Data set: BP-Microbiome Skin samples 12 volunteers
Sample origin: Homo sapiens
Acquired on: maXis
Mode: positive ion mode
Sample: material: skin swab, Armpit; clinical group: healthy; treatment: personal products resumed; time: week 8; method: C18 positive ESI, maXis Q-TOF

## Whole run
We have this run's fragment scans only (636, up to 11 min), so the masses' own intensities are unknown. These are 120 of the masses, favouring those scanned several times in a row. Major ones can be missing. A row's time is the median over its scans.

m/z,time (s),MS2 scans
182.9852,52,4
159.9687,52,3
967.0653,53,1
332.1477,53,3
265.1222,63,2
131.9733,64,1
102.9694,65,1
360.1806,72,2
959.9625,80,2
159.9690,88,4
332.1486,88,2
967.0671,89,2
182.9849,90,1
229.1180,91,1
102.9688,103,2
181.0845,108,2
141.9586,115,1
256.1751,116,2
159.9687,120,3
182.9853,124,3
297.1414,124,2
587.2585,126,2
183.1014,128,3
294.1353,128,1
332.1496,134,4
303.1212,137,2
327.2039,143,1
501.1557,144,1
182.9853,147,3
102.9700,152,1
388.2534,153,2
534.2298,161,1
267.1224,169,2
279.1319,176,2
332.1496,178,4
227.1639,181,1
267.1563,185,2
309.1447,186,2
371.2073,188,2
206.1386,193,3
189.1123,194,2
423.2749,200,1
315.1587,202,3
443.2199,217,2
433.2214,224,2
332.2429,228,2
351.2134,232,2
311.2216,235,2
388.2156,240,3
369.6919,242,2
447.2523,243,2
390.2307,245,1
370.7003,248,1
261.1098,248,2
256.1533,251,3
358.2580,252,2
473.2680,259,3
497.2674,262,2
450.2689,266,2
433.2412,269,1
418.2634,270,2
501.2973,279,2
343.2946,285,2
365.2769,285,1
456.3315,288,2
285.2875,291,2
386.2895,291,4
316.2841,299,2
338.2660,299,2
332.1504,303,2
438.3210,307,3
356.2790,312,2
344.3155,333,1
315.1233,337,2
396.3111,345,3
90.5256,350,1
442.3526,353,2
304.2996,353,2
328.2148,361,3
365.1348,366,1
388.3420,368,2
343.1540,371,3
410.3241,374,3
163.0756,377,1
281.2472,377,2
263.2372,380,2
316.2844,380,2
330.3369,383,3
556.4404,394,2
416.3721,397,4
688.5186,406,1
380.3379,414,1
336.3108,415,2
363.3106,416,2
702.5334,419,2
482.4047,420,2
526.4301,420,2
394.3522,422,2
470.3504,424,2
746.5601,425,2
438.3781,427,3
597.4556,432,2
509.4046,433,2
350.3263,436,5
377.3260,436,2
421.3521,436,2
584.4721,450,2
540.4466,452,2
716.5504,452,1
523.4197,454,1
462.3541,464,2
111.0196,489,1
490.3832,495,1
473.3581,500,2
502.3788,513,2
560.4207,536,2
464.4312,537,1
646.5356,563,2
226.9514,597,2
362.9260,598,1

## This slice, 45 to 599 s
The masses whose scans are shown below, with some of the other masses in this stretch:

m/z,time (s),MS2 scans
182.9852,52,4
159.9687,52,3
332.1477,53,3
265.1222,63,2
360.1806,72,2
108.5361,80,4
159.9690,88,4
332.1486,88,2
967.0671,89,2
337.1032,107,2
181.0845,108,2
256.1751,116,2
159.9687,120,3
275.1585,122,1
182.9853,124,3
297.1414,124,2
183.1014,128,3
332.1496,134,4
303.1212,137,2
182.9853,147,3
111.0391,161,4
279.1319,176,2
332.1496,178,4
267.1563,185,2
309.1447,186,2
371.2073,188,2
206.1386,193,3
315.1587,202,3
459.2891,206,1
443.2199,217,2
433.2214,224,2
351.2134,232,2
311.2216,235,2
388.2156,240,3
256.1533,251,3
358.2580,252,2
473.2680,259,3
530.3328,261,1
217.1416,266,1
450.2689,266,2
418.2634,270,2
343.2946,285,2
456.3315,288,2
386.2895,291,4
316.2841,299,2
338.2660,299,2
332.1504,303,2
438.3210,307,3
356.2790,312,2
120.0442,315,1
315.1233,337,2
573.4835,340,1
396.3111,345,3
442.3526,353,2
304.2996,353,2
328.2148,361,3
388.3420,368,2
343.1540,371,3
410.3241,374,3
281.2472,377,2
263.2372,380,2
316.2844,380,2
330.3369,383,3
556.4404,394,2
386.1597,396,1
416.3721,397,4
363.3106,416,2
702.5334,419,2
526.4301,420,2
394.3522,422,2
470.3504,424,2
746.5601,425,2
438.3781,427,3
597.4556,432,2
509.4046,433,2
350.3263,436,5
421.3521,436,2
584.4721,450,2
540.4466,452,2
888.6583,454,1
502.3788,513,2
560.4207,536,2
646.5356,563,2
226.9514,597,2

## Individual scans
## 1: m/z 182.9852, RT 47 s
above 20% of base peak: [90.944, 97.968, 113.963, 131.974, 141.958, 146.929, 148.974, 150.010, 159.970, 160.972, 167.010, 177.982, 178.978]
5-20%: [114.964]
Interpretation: Reads as inorganic or metal-containing ion. This scan alone may not settle the call.

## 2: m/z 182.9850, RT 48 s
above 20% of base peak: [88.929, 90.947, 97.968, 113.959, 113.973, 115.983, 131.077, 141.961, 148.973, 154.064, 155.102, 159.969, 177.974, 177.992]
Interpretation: Reads as inorganic or metal-containing ion. This scan alone may not settle the call.

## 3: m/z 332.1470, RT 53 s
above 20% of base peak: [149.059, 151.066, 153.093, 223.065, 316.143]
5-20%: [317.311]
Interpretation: The ion is C18H22NO5+. This scan alone may not settle the call. Much of the strong signal is not assigned to this ion.

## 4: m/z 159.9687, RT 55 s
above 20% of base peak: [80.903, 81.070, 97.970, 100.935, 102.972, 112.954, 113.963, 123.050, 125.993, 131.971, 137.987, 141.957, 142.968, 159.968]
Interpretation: Tentative composition C4H2NO4S+. This scan alone may not settle the call.

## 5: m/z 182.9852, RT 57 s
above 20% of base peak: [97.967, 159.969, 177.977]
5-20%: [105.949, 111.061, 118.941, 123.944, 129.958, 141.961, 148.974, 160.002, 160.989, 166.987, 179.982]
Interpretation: Reads as inorganic or metal-containing ion. This scan alone may not settle the call.

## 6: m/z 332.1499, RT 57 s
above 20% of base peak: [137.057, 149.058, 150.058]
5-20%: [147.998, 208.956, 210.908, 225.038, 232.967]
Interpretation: Tentative composition C18H22NO5+. This scan alone may not settle the call. Much of the strong signal is not assigned to this ion.

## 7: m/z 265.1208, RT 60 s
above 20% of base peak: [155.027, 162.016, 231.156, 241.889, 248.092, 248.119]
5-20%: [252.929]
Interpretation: Tentative composition C10H21N2O4S+. This scan alone may not settle the call.

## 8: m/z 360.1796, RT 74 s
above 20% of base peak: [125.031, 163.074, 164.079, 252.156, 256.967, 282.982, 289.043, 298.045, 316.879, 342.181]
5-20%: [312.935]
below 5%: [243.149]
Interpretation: Tentative composition C20H26NO5+. This scan alone may not settle the call. Much of the strong signal is not assigned to this ion.

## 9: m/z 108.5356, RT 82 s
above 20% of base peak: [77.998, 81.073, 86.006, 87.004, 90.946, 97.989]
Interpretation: Reads as inorganic or metal-containing ion. This scan alone may not settle the call.

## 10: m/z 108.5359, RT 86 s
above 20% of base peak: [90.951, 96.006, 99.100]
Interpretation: Reads as inorganic or metal-containing ion. This scan alone may not settle the call.

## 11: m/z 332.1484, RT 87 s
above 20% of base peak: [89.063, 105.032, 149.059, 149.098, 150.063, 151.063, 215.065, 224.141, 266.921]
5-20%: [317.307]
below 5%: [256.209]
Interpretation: The ion is C18H22NO5+. This scan alone may not settle the call.

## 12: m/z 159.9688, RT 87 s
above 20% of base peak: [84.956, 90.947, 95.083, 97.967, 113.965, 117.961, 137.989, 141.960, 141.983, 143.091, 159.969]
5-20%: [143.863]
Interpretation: Tentative composition C4H2NO4S+. This scan alone may not settle the call. Much of the strong signal is not assigned to this ion.

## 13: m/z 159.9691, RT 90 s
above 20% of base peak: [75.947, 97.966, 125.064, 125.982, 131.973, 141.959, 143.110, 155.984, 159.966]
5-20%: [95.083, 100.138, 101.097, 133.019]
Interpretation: Mass differences fit H2O to 141.959, CO to 131.973, H2S to 125.982.

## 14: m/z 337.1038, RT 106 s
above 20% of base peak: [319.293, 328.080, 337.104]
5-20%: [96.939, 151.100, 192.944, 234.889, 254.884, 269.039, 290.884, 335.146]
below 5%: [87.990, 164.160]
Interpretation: Tentative composition C18H18NaO5+. This ion alone may not settle the call. Much of the strong signal is not assigned to this ion.

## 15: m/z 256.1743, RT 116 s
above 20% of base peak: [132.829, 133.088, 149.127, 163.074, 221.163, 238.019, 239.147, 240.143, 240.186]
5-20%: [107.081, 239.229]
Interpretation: The ion is C10H26NO6+. This scan alone may not settle the call.

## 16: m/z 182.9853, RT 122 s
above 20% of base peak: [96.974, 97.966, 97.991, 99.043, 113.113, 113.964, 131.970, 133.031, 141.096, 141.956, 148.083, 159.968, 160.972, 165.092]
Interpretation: Reads as inorganic or metal-containing ion. This scan alone may not settle the call.

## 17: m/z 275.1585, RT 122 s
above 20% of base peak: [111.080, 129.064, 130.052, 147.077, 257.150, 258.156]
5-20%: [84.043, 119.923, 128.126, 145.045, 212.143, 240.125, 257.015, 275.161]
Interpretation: Tentatively N(2)-(3-hydroxy-3-methylhexanoyl)-glutamine, CCCC(C)(O)CC(=O)NC(CCC(N)=O)C(=O)O (C12H22N2O5, [M+H]+). Class: Carboxylic acids and derivatives.
Fragment ions:
- 275.161 precursor
- 257.150 C12H21N2O4+ (H2O lost)
- 240.125 C12H18NO4+ (H2O + NH3 lost)
- 147.077 C5H11N2O3+ (C7H12O2 lost)
- 111.080 C7H11O+ (C5H12N2O4 lost)
- 84.043 C4H6NO+ (C8H17NO4 lost)
Candidates for C12H22N2O5 [M+H]+, with the chance of each:
- 57% N(2)-(3-hydroxy-3-methylhexanoyl)-glutamine, CCCC(C)(O)CC(=O)NC(CCC(N)=O)C(=O)O
- 43% not listed

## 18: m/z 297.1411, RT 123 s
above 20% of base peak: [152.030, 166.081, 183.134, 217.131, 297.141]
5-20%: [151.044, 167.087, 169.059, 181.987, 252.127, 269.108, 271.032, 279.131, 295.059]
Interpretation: Appears at about the same time as scan 17, and together they fit one molecule, C12H22N2O5, as [M+H]+ there and [M+Na]+ here. So this ion is probably C12H22N2NaO5+.

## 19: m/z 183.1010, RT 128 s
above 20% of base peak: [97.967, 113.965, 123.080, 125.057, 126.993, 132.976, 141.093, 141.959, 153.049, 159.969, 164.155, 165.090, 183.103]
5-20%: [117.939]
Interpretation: The ion is C10H15O3+. This scan alone may not settle the call. Much of the strong signal is not assigned to this ion.

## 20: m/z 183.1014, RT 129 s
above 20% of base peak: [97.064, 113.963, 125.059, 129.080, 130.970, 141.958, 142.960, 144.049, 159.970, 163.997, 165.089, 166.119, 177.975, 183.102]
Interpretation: Tentative composition C10H15O3+. Much of the strong signal is not assigned to this ion.

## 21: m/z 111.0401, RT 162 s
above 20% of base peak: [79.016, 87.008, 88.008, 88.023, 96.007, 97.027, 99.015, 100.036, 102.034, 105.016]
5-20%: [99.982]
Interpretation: No confident match or formula.

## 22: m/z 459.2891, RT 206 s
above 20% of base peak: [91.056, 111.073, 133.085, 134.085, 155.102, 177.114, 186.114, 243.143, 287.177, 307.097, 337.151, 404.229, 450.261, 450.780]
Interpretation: Not annotated.

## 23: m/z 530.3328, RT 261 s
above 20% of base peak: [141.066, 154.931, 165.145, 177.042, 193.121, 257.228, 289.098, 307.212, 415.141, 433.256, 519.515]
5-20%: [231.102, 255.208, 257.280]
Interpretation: Unknown.

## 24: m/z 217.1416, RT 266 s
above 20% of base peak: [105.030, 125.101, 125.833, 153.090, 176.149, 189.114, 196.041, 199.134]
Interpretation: The ion is C11H21O4+. This scan alone may not settle the call.

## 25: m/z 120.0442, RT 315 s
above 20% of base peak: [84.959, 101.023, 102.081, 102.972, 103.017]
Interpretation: Tentative composition C7H6NO+. Much of the strong signal is not assigned to this ion.

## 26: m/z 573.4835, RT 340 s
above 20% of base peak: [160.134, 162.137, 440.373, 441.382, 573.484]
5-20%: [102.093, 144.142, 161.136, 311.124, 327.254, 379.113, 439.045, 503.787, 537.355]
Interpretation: Candidate ion formulas, none certain: C32H65N2O6+ 0.10.

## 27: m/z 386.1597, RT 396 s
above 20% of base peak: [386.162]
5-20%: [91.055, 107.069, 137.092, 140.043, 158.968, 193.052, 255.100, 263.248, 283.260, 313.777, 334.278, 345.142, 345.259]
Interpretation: Fragments with one fitting formula: 107.069 C4H11O3+, 91.055 C7H7+. Possible markers: 91.055 (benzyl or tropylium).

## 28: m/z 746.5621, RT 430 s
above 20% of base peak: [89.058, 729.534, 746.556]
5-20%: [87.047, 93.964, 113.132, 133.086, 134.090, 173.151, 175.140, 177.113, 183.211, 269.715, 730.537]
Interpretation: Tentative composition C37H80NO13+.

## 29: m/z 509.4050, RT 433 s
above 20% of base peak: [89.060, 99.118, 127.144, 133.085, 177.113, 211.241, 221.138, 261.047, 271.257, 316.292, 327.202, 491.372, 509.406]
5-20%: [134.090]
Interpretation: Tentative composition C27H57O8+.

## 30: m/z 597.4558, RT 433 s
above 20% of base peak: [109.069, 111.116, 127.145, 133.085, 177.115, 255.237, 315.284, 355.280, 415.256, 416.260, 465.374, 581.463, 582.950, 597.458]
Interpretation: Tentative composition C31H65O10+. This scan alone may not settle the call.

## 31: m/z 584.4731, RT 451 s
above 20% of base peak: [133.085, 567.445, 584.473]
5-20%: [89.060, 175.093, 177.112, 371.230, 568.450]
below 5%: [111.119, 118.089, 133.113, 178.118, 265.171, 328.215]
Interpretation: C30H66NO9+; most likely C30H62O9 as [M+NH4]+. No structure assigned.
Fragment ions:
- 584.473 precursor
- 567.445 C30H63O9+ (NH3 lost)
- 371.230 C16H35O9+
- 177.112 C8H17O4+
- 133.085 C6H13O3+
- 89.060 C4H9O2+
Candidates for C30H62O9 [M+NH4]+, with the chance of each:
- 48% CCCCCCCCCCCCCCOCCOCCOCCOCCOCCOCCOCCOCCO
- 52% not listed

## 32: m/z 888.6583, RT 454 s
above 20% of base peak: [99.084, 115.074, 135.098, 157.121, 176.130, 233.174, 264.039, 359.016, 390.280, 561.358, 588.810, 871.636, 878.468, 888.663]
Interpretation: Mass differences fit NH3 to 871.636.

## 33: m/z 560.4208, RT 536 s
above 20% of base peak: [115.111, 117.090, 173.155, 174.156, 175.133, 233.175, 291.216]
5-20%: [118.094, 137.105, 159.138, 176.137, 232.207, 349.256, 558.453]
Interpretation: Fragments with one fitting formula: 173.155 C10H21O2+. Candidate ion formulas, none certain: C30H58NO8+ 0.09.

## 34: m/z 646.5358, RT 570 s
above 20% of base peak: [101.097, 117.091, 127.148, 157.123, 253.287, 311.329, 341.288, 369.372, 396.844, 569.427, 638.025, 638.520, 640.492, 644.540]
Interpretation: Fragments with one fitting formula: 157.123 C9H17O2+, 127.148 C9H19+, 101.097 C6H13O+.

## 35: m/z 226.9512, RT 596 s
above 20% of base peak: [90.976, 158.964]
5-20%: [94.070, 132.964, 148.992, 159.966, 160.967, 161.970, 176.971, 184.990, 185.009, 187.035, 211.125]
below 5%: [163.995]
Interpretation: Reads as salt cluster ion.

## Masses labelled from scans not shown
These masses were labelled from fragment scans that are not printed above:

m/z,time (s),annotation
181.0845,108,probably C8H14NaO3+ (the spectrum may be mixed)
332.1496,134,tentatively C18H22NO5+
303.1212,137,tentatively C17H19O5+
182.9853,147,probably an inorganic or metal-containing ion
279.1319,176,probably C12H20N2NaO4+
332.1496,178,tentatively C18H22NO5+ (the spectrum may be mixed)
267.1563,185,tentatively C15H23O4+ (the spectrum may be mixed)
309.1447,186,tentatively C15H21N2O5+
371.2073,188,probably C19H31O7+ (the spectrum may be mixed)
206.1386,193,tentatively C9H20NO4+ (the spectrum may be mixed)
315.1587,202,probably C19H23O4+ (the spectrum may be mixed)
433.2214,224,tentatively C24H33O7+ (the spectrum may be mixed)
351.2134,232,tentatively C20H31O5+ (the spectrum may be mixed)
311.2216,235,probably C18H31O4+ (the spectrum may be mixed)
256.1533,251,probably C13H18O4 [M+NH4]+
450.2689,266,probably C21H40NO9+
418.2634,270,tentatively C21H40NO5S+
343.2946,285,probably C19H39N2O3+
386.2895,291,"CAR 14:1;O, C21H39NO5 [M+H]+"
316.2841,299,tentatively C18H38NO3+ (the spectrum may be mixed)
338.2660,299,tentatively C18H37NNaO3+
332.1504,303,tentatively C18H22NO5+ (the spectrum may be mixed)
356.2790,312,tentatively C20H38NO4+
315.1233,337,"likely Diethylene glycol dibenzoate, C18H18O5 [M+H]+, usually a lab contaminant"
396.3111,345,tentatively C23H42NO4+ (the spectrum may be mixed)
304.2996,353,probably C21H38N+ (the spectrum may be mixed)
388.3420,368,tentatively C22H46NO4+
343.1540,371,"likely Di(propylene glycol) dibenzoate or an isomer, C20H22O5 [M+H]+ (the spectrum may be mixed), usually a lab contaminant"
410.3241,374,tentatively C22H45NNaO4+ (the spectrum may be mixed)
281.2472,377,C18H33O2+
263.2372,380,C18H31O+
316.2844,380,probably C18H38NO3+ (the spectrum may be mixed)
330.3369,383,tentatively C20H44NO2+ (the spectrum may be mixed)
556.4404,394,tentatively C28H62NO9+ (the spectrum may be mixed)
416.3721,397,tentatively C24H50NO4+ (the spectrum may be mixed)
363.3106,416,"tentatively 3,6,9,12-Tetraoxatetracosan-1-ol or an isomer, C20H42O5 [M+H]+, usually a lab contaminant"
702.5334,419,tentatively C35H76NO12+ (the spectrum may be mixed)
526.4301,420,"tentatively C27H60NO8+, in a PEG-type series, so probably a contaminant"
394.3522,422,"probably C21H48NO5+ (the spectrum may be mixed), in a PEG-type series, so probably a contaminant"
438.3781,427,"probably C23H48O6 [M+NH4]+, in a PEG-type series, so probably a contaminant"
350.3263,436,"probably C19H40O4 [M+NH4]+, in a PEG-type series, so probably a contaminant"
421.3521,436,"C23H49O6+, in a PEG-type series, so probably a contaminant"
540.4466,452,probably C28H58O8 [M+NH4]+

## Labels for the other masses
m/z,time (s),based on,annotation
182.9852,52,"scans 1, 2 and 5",probably an inorganic or metal-containing ion
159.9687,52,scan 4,tentatively C4H2NO4S+
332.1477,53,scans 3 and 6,probably C18H22NO5+ (the spectrum may be mixed)
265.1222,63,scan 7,tentatively C10H21N2O4S+
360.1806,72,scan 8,tentatively C20H26NO5+ (the spectrum may be mixed)
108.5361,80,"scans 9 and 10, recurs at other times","probably an inorganic or metal-containing ion (perhaps background, or a peak's tail)"
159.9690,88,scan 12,tentatively C4H2NO4S+ (the spectrum may be mixed)
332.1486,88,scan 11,probably C18H22NO5+
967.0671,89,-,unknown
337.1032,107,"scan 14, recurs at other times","tentatively C18H18NaO5+ (the spectrum may be mixed) (perhaps background, or a peak's tail)"
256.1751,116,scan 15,probably C10H26NO6+
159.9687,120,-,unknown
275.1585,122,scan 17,"tentatively N(2)-(3-hydroxy-3-methylhexanoyl)-glutamine, C12H22N2O5 [M+H]+"
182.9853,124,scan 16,probably an inorganic or metal-containing ion
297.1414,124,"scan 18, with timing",probably [M+Na]+ of the molecule that gives 275.1585 (tentatively N(2)-(3-hydroxy-3-methylhexanoyl)-glutamine)
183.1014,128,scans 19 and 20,probably C10H15O3+ (the spectrum may be mixed)
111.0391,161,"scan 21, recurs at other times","unknown (perhaps background, or a peak's tail)"
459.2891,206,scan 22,unknown
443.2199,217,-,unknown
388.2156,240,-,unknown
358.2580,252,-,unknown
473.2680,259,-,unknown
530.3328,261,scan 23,unknown
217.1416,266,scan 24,probably C11H21O4+
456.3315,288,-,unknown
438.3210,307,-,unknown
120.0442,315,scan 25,tentatively C7H6NO+ (the spectrum may be mixed)
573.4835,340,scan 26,unknown
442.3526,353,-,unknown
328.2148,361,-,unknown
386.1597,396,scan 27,unknown
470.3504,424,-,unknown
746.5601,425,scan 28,tentatively C37H80NO13+
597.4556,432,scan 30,tentatively C31H65O10+
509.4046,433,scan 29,"tentatively C27H57O8+, in a PEG-type series, so probably a contaminant"
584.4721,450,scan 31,probably C30H62O9 [M+NH4]+
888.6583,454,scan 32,unknown
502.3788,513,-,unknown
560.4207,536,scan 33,unknown
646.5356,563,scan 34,unknown
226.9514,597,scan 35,probably a salt cluster ion

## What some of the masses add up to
- At 122 s, 2 masses probably come from one molecule, tentatively N(2)-(3-hydroxy-3-methylhexanoyl)-glutamine (C12H22N2O5): 275.1585 [M+H]+ and 297.1414 [M+Na]+.